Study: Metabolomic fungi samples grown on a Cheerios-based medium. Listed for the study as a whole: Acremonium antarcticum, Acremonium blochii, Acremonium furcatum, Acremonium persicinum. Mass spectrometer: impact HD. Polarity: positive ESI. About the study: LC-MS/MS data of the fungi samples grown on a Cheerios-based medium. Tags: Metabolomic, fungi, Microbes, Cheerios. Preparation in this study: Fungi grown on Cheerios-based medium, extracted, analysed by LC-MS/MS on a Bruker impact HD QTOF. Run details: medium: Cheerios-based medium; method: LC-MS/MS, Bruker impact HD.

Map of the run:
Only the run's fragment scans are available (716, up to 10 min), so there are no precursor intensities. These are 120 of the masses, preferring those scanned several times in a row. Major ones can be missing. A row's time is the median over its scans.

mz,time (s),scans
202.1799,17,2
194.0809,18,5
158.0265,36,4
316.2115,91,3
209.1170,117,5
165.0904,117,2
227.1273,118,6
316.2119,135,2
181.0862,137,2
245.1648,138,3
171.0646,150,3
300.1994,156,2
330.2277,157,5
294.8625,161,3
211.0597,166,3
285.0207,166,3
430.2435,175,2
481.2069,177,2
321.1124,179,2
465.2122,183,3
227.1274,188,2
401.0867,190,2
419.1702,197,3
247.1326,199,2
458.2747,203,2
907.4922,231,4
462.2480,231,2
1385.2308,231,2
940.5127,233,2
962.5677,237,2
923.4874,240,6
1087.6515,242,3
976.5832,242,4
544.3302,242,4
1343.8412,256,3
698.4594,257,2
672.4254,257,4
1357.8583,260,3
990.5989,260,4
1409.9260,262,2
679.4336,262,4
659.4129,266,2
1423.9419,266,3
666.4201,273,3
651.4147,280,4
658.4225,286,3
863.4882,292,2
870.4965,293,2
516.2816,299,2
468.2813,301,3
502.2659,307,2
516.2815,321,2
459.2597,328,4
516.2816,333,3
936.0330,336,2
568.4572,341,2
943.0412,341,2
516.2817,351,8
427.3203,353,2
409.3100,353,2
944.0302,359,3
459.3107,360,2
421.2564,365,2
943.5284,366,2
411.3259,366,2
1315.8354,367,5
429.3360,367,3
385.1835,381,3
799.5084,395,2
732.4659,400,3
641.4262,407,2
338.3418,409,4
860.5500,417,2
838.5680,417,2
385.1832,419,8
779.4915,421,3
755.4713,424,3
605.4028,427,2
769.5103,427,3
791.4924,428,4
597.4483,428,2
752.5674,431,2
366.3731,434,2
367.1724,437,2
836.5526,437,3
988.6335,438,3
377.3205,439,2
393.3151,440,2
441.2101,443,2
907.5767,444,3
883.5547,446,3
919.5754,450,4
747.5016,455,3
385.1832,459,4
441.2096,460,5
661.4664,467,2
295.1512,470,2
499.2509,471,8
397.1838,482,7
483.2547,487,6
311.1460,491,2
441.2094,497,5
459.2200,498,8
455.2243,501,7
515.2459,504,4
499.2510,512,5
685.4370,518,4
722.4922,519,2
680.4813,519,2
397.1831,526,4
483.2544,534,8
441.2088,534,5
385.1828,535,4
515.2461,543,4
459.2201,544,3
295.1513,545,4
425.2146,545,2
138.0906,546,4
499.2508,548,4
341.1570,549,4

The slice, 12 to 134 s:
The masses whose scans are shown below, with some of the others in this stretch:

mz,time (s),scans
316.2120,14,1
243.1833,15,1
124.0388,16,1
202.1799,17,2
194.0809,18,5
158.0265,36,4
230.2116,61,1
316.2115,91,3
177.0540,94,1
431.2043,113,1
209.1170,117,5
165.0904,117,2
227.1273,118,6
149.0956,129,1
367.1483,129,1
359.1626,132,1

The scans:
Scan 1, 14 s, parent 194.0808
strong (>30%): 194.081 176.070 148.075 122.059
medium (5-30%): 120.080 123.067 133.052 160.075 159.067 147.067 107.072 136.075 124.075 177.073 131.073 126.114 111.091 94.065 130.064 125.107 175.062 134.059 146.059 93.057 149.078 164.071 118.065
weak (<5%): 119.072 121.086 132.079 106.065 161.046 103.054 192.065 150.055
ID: Ion formula C10H12NO3+; adduct and structure open.
Peak formulas, by exact mass: 94.065: C6H8N+ (loss of C4H4O3) | 103.054: C8H7+ (loss of C2H5NO3) | 106.065: C7H8N+ (loss of C3H4O3) | 118.065: C8H8N+ (loss of C2H4O3) | 120.080: C8H10N+ (loss of C2H2O3) | 122.059: C7H8NO+ (loss of C3H4O2) | 124.075: C7H10NO+ (loss of C3H2O2) | 130.064: C9H8N+ (loss of CH2O2 + H2O) | 132.079: C9H10N+ (loss of CH2O3) | 134.059: C8H8NO+ (loss of C2H4O2) | 136.075: C8H10NO+ (loss of C2H2O2) | 146.059: C9H8NO+ (loss of CH4O2) | 148.075: C9H10NO+ (loss of CH2O2) | 150.055: C8H8NO2+ (loss of C2H4O) | 164.071: C9H10NO2+ (loss of CH2O) | 176.070: C10H10NO2+ (loss of H2O) | 194.081: C10H12NO3+ (precursor)

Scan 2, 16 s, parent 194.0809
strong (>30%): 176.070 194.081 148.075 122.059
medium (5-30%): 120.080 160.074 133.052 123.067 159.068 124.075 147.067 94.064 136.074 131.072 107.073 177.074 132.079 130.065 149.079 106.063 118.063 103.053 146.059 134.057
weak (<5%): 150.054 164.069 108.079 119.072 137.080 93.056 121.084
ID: Ion formula C10H12NO3+; adduct and structure open.
Peak formulas, by exact mass: 94.064: C6H8N+ (loss of C4H4O3) | 103.053: C8H7+ (loss of C2H5NO3) | 106.063: C7H8N+ (loss of C3H4O3) | 108.079: C7H10N+ (loss of C3H2O3) | 118.063: C8H8N+ (loss of C2H4O3) | 120.080: C8H10N+ (loss of C2H2O3) | 122.059: C7H8NO+ (loss of C3H4O2) | 124.075: C7H10NO+ (loss of C3H2O2) | 130.065: C9H8N+ (loss of CH2O2 + H2O) | 136.074: C8H10NO+ (loss of C2H2O2) | 146.059: C9H8NO+ (loss of CH4O2) | 148.075: C9H10NO+ (loss of CH2O2) | 150.054: C8H8NO2+ (loss of C2H4O) | 164.069: C9H10NO2+ (loss of CH2O) | 176.070: C10H10NO2+ (loss of H2O) | 194.081: C10H12NO3+ (precursor)

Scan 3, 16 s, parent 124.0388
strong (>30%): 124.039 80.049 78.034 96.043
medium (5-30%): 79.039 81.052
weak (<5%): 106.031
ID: Ion formula C6H6NO2+; adduct and structure open. Likely class: Pyridines and derivatives. Possibly formed in the source.
Peak formulas, by exact mass: 78.034: C5H4N+ (loss of CH2O2) | 80.049: C5H6N+ (loss of CO2) | 96.043: C5H6NO+ (loss of CO) | 124.039: C6H6NO2+ (precursor)

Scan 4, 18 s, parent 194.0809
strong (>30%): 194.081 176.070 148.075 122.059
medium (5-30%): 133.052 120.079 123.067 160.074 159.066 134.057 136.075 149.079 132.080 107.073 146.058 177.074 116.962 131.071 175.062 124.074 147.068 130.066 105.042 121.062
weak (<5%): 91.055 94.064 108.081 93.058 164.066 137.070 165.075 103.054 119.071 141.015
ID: Ion formula C10H12NO3+; adduct and structure open.
Peak formulas, by exact mass: 91.055: C7H7+ (loss of C3H5NO3) | 94.064: C6H8N+ (loss of C4H4O3) | 103.054: C8H7+ (loss of C2H5NO3) | 108.081: C7H10N+ (loss of C3H2O3) | 120.079: C8H10N+ (loss of C2H2O3) | 122.059: C7H8NO+ (loss of C3H4O2) | 130.066: C9H8N+ (loss of CH2O2 + H2O) | 132.080: C9H10N+ (loss of CH2O3) | 136.075: C8H10NO+ (loss of C2H2O2) | 146.058: C9H8NO+ (loss of CH4O2) | 148.075: C9H10NO+ (loss of CH2O2) | 176.070: C10H10NO2+ (loss of H2O) | 194.081: C10H12NO3+ (precursor)

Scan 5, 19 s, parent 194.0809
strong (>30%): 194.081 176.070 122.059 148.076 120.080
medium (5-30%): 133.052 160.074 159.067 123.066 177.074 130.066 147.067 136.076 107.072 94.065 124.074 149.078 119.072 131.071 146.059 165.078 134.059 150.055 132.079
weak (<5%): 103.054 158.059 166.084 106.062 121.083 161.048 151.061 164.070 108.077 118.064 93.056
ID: Ion formula C10H12NO3+; adduct and structure open.
Peak formulas, by exact mass: 94.065: C6H8N+ (loss of C4H4O3) | 103.054: C8H7+ (loss of C2H5NO3) | 118.064: C8H8N+ (loss of C2H4O3) | 120.080: C8H10N+ (loss of C2H2O3) | 122.059: C7H8NO+ (loss of C3H4O2) | 124.074: C7H10NO+ (loss of C3H2O2) | 130.066: C9H8N+ (loss of CH2O2 + H2O) | 132.079: C9H10N+ (loss of CH2O3) | 134.059: C8H8NO+ (loss of C2H4O2) | 136.076: C8H10NO+ (loss of C2H2O2) | 146.059: C9H8NO+ (loss of CH4O2) | 148.076: C9H10NO+ (loss of CH2O2) | 150.055: C8H8NO2+ (loss of C2H4O) | 158.059: C10H8NO+ (loss of 2 H2O) | 164.070: C9H10NO2+ (loss of CH2O) | 166.084: C9H12NO2+ (loss of CO) | 176.070: C10H10NO2+ (loss of H2O) | 194.081: C10H12NO3+ (precursor)

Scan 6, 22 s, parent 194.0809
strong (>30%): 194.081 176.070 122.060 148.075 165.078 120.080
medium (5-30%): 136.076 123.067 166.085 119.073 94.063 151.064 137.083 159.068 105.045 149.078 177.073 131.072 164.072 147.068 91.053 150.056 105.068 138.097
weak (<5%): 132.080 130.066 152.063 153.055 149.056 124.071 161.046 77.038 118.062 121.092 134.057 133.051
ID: Ion formula C10H12NO3+; adduct and structure open.
Peak formulas, by exact mass: 77.038: C6H5+ (loss of C4H7NO3) | 91.053: C7H7+ (loss of C3H5NO3) | 105.068: C8H9+ (loss of C2H3NO3) | 120.080: C8H10N+ (loss of C2H2O3) | 122.060: C7H8NO+ (loss of C3H4O2) | 130.066: C9H8N+ (loss of CH2O2 + H2O) | 132.080: C9H10N+ (loss of CH2O3) | 136.076: C8H10NO+ (loss of C2H2O2) | 148.075: C9H10NO+ (loss of CH2O2) | 153.055: C8H9O3+ (loss of C2H3N) | 166.085: C9H12NO2+ (loss of CO) | 176.070: C10H10NO2+ (loss of H2O) | 194.081: C10H12NO3+ (precursor)

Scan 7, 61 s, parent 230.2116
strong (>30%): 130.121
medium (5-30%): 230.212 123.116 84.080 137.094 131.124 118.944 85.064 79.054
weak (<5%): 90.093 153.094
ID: Likely formula C13H27NO2 ([M+H]+, ion C13H28NO2+).
Peak formulas, by exact mass: 79.054: C6H7+ | 84.080: C5H10N+ (loss of C8H18O2) | 85.064: C5H9O+ (loss of C8H19NO) | 123.116: C9H15+ | 130.121: C7H16NO+ (loss of C6H12O) | 230.212: C13H28NO2+ (precursor)
Candidates for C13H27NO2 [M+H]+, with the chance of each: CC1CC(C)(C)OC(C(C)(C)CN(C)C)O1 (0.16) | something else (0.84)

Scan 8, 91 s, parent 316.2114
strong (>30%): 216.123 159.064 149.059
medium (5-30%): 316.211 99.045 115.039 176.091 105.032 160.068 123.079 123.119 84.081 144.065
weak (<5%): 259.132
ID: [M+H]+ of C16H29NO5; best candidate, uncertain: COC(=O)CCC(=O)OCCN1C(C)(C)CC(O)CC1(C)C.
Peak formulas, by exact mass: 84.081: C5H10N+ | 99.045: C5H7O2+ | 105.032: C7H5O+ | 115.039: C5H7O3+ | 123.079: C8H11O+ (loss of C8H19NO4) | 144.065: C6H10NO3+ (loss of C10H20O2) | 149.059: C9H9O2+ | 159.064: C7H11O4+ (loss of C9H19NO) | 176.091: C7H14NO4+ (loss of C9H16O) | 216.123: C10H18NO4+ (loss of C6H12O) | 316.211: C16H30NO5+ (precursor)
Candidates for C16H29NO5 [M+H]+, with the chance of each: COC(=O)CCC(=O)OCCN1C(C)(C)CC(O)CC1(C)C (0.52) | C=C(CC(=O)OC)OOCCN1C(C)(C)CC(O)CC1(C)C (0.06) | COC(=O)CCC(=O)OCCN1C(C)(C)CCC(O)C1(C)C (0.03) | something else (0.39)

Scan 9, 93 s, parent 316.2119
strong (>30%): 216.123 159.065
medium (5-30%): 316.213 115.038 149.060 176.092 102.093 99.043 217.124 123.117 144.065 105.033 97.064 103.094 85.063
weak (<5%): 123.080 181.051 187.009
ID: [M+H]+ of C16H29NO5; best candidate, uncertain: COC(=O)CCC(=O)OCCN1C(C)(C)CC(O)CC1(C)C.
Peak formulas, by exact mass: 97.064: C6H9O+ | 99.043: C5H7O2+ | 105.033: C7H5O+ | 115.038: C5H7O3+ | 123.080: C8H11O+ (loss of C8H19NO4) | 123.117: C9H15+ (loss of C7H15NO5) | 144.065: C6H10NO3+ (loss of C10H20O2) | 149.060: C9H9O2+ | 159.065: C7H11O4+ (loss of C9H19NO) | 176.092: C7H14NO4+ (loss of C9H16O) | 216.123: C10H18NO4+ (loss of C6H12O) | 316.213: C16H30NO5+ (precursor)
Candidates for C16H29NO5 [M+H]+, with the chance of each: COC(=O)CCC(=O)OCCN1C(C)(C)CC(O)CC1(C)C (0.52) | C=C(CC(=O)OC)OOCCN1C(C)(C)CC(O)CC1(C)C (0.06) | COC(=O)CCC(=O)OCCN1C(C)(C)CCC(O)C1(C)C (0.03) | something else (0.39)

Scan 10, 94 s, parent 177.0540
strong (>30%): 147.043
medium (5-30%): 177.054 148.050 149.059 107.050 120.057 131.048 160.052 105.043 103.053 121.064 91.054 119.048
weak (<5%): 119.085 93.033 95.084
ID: Ion formula C10H9O3+; adduct and structure open.
Peak formulas, by exact mass: 91.054: C7H7+ (loss of C3H2O3) | 93.033: C6H5O+ (loss of C4H4O2) | 103.053: C8H7+ (loss of C2H2O3) | 119.048: C8H7O+ (loss of C2H2O2) | 121.064: C8H9O+ (loss of C2O2) | 131.048: C9H7O+ (loss of CH2O2) | 147.043: C9H7O2+ (loss of CH2O) | 149.059: C9H9O2+ (loss of CO) | 177.054: C10H9O3+ (precursor)

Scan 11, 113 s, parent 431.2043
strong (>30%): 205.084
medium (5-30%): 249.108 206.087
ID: No confident formula. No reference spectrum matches.

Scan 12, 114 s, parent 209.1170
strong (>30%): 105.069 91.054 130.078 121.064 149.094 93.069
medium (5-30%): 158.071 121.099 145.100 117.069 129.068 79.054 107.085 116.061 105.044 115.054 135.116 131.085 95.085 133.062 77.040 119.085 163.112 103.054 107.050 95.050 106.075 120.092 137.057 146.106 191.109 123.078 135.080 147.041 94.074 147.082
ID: Ion formula C12H17O3+; adduct and structure open.
Peak formulas, by exact mass: 79.054: C6H7+ (loss of C6H10O3) | 91.054: C7H7+ (loss of C5H10O3) | 93.069: C7H9+ (loss of C5H8O3) | 95.050: C6H7O+ (loss of C6H10O2) | 95.085: C7H11+ (loss of C5H6O3) | 103.054: C8H7+ (loss of C4H10O3) | 105.069: C8H9+ (loss of C4H8O3) | 107.050: C7H7O+ (loss of C5H10O2) | 107.085: C8H11+ (loss of C4H6O3) | 115.054: C9H7+ | 117.069: C9H9+ (loss of C3H8O3) | 119.085: C9H11+ (loss of C3H6O3) | 121.064: C8H9O+ (loss of C4H8O2) | 121.099: C9H13+ (loss of C3H4O3) | 129.068: C10H9+ | 131.085: C10H11+ (loss of C2H6O3) | 135.080: C9H11O+ (loss of C3H6O2) | 135.116: C10H15+ (loss of C2H2O3) | 145.100: C11H13+ (loss of CH2O2 + H2O) | 163.112: C11H15O+ (loss of CH2O2)

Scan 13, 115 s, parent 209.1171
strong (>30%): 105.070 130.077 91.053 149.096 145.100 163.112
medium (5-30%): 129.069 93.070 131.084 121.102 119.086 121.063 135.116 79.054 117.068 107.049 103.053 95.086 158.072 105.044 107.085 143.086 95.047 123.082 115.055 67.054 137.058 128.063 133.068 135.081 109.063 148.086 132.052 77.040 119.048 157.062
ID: Ion formula C12H17O3+; adduct and structure open.
Peak formulas, by exact mass: 67.054: C5H7+ (loss of C7H10O3) | 77.040: C6H5+ (loss of C6H12O3) | 79.054: C6H7+ (loss of C6H10O3) | 91.053: C7H7+ (loss of C5H10O3) | 93.070: C7H9+ (loss of C5H8O3) | 95.086: C7H11+ (loss of C5H6O3) | 103.053: C8H7+ (loss of C4H10O3) | 105.070: C8H9+ (loss of C4H8O3) | 107.049: C7H7O+ (loss of C5H10O2) | 107.085: C8H11+ (loss of C4H6O3) | 109.063: C7H9O+ (loss of C5H8O2) | 115.055: C9H7+ | 117.068: C9H9+ (loss of C3H8O3) | 119.048: C8H7O+ (loss of C4H10O2) | 119.086: C9H11+ (loss of C3H6O3) | 121.063: C8H9O+ (loss of C4H8O2) | 121.102: C9H13+ (loss of C3H4O3) | 129.069: C10H9+ | 131.084: C10H11+ (loss of C2H6O3) | 135.116: C10H15+ (loss of C2H2O3) | 137.058: C8H9O2+ (loss of C4H8O) | 143.086: C11H11+ | 145.100: C11H13+ (loss of CH2O2 + H2O) | 149.096: C10H13O+ (loss of C2H4O2) | 163.112: C11H15O+ (loss of CH2O2)

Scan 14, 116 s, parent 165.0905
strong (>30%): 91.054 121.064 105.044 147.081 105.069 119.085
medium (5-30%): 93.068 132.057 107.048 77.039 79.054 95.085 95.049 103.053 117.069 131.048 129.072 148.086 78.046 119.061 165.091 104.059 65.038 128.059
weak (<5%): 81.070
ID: Ion formula C10H13O2+; adduct and structure open.
Peak formulas, by exact mass: 65.038: C5H5+ (loss of C5H8O2) | 77.039: C6H5+ (loss of C4H8O2) | 79.054: C6H7+ (loss of C4H6O2) | 81.070: C6H9+ (loss of C4H4O2) | 91.054: C7H7+ (loss of C3H6O2) | 93.068: C7H9+ (loss of C3H4O2) | 95.049: C6H7O+ (loss of C4H6O) | 95.085: C7H11+ (loss of C3H2O2) | 103.053: C8H7+ (loss of C2H6O2) | 105.069: C8H9+ (loss of C2H4O2) | 107.048: C7H7O+ (loss of C3H6O) | 117.069: C9H9+ (loss of CH4O2) | 119.085: C9H11+ (loss of CH2O2) | 121.064: C8H9O+ (loss of C2H4O) | 131.048: C9H7O+ | 147.081: C10H11O+ (loss of H2O) | 165.091: C10H13O2+ (precursor)

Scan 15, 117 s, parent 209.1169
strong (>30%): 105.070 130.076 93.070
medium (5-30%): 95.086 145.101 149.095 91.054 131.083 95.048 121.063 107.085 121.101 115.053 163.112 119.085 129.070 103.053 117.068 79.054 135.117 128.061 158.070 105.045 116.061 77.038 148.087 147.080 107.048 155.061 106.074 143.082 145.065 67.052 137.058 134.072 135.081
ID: Ion formula C12H17O3+; adduct and structure open.
Peak formulas, by exact mass: 77.038: C6H5+ (loss of C6H12O3) | 79.054: C6H7+ (loss of C6H10O3) | 91.054: C7H7+ (loss of C5H10O3) | 93.070: C7H9+ (loss of C5H8O3) | 95.048: C6H7O+ (loss of C6H10O2) | 95.086: C7H11+ (loss of C5H6O3) | 103.053: C8H7+ (loss of C4H10O3) | 105.070: C8H9+ (loss of C4H8O3) | 107.048: C7H7O+ (loss of C5H10O2) | 107.085: C8H11+ (loss of C4H6O3) | 115.053: C9H7+ | 117.068: C9H9+ (loss of C3H8O3) | 119.085: C9H11+ (loss of C3H6O3) | 121.063: C8H9O+ (loss of C4H8O2) | 121.101: C9H13+ (loss of C3H4O3) | 129.070: C10H9+ | 135.081: C9H11O+ (loss of C3H6O2) | 135.117: C10H15+ (loss of C2H2O3) | 137.058: C8H9O2+ (loss of C4H8O) | 145.065: C10H9O+ | 145.101: C11H13+ (loss of CH2O2 + H2O) | 147.080: C10H11O+ (loss of C2H6O2) | 149.095: C10H13O+ (loss of C2H4O2) | 163.112: C11H15O+ (loss of CH2O2)

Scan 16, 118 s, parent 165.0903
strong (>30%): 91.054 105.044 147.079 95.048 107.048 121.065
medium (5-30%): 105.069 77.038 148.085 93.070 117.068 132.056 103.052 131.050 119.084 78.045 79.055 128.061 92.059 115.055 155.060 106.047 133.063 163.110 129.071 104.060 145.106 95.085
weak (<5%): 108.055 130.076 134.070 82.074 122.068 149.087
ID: Ion formula C10H13O2+; adduct and structure open.
Peak formulas, by exact mass: 77.038: C6H5+ (loss of C4H8O2) | 79.055: C6H7+ (loss of C4H6O2) | 91.054: C7H7+ (loss of C3H6O2) | 93.070: C7H9+ (loss of C3H4O2) | 95.048: C6H7O+ (loss of C4H6O) | 95.085: C7H11+ (loss of C3H2O2) | 105.069: C8H9+ (loss of C2H4O2) | 107.048: C7H7O+ (loss of C3H6O) | 117.068: C9H9+ (loss of CH4O2) | 119.084: C9H11+ (loss of CH2O2) | 121.065: C8H9O+ (loss of C2H4O) | 131.050: C9H7O+ | 133.063: C9H9O+ (loss of CH4O) | 147.079: C10H11O+ (loss of H2O)

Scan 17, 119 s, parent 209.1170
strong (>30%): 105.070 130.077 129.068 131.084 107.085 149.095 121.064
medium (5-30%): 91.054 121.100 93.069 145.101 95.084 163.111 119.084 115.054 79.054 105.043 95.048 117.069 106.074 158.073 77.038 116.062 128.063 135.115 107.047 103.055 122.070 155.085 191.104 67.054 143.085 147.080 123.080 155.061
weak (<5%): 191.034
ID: Ion formula C12H17O3+; adduct and structure open.
Peak formulas, by exact mass: 67.054: C5H7+ (loss of C7H10O3) | 77.038: C6H5+ (loss of C6H12O3) | 79.054: C6H7+ (loss of C6H10O3) | 91.054: C7H7+ (loss of C5H10O3) | 93.069: C7H9+ (loss of C5H8O3) | 95.048: C6H7O+ (loss of C6H10O2) | 95.084: C7H11+ (loss of C5H6O3) | 103.055: C8H7+ (loss of C4H10O3) | 105.070: C8H9+ (loss of C4H8O3) | 107.047: C7H7O+ (loss of C5H10O2) | 107.085: C8H11+ (loss of C4H6O3) | 115.054: C9H7+ | 117.069: C9H9+ (loss of C3H8O3) | 119.084: C9H11+ (loss of C3H6O3) | 121.064: C8H9O+ (loss of C4H8O2) | 121.100: C9H13+ (loss of C3H4O3) | 123.080: C8H11O+ (loss of C4H6O2) | 131.084: C10H11+ (loss of C2H6O3) | 143.085: C11H11+ | 145.101: C11H13+ (loss of CH2O2 + H2O) | 147.080: C10H11O+ (loss of C2H6O2) | 149.095: C10H13O+ (loss of C2H4O2) | 155.085: C12H11+ (loss of 3 H2O) | 163.111: C11H15O+ (loss of CH2O2) | 191.104: C12H15O2+ (loss of H2O)

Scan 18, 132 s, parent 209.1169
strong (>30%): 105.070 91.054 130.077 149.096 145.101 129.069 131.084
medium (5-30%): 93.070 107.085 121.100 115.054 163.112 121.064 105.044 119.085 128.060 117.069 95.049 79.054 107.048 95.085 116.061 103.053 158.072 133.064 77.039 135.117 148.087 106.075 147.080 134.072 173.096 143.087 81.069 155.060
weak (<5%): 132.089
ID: Ion formula C12H17O3+; adduct and structure open.
Peak formulas, by exact mass: 77.039: C6H5+ (loss of C6H12O3) | 79.054: C6H7+ (loss of C6H10O3) | 81.069: C6H9+ (loss of C6H8O3) | 91.054: C7H7+ (loss of C5H10O3) | 93.070: C7H9+ (loss of C5H8O3) | 95.049: C6H7O+ (loss of C6H10O2) | 95.085: C7H11+ (loss of C5H6O3) | 103.053: C8H7+ (loss of C4H10O3) | 105.070: C8H9+ (loss of C4H8O3) | 107.048: C7H7O+ (loss of C5H10O2) | 107.085: C8H11+ (loss of C4H6O3) | 115.054: C9H7+ | 117.069: C9H9+ (loss of C3H8O3) | 119.085: C9H11+ (loss of C3H6O3) | 121.064: C8H9O+ (loss of C4H8O2) | 121.100: C9H13+ (loss of C3H4O3) | 129.069: C10H9+ | 131.084: C10H11+ (loss of C2H6O3) | 133.064: C9H9O+ (loss of C3H8O2) | 135.117: C10H15+ (loss of C2H2O3) | 145.101: C11H13+ (loss of CH2O2 + H2O) | 147.080: C10H11O+ (loss of C2H6O2) | 149.096: C10H13O+ (loss of C2H4O2) | 163.112: C11H15O+ (loss of CH2O2) | 173.096: C12H13O+ (loss of 2 H2O)

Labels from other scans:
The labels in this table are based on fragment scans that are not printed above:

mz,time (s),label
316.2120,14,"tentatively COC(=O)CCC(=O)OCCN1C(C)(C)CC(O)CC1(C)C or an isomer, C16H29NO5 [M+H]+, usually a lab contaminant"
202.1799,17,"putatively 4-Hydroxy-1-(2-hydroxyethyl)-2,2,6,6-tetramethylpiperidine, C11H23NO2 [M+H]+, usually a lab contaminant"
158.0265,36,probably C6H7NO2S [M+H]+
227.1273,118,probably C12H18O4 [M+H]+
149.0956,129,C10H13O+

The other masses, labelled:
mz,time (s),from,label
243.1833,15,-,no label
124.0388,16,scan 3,C6H6NO2+
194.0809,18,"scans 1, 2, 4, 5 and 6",C10H12NO3+
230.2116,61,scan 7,probably C13H27NO2 [M+H]+
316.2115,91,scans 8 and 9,"tentatively COC(=O)CCC(=O)OCCN1C(C)(C)CC(O)CC1(C)C, C16H29NO5 [M+H]+, usually a lab contaminant"
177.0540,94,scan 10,C10H9O3+
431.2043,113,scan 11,no label
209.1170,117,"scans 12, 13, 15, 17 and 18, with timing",probably [M+H-H2O]+ of the molecule that gives 227.1273 (C12H18O4)
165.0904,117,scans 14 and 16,C10H13O2+
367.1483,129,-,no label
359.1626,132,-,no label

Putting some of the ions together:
- At 118 s, 2 masses probably come from one molecule, C12H18O4: 227.1273 [M+H]+ and 209.1170 [M+H-H2O]+.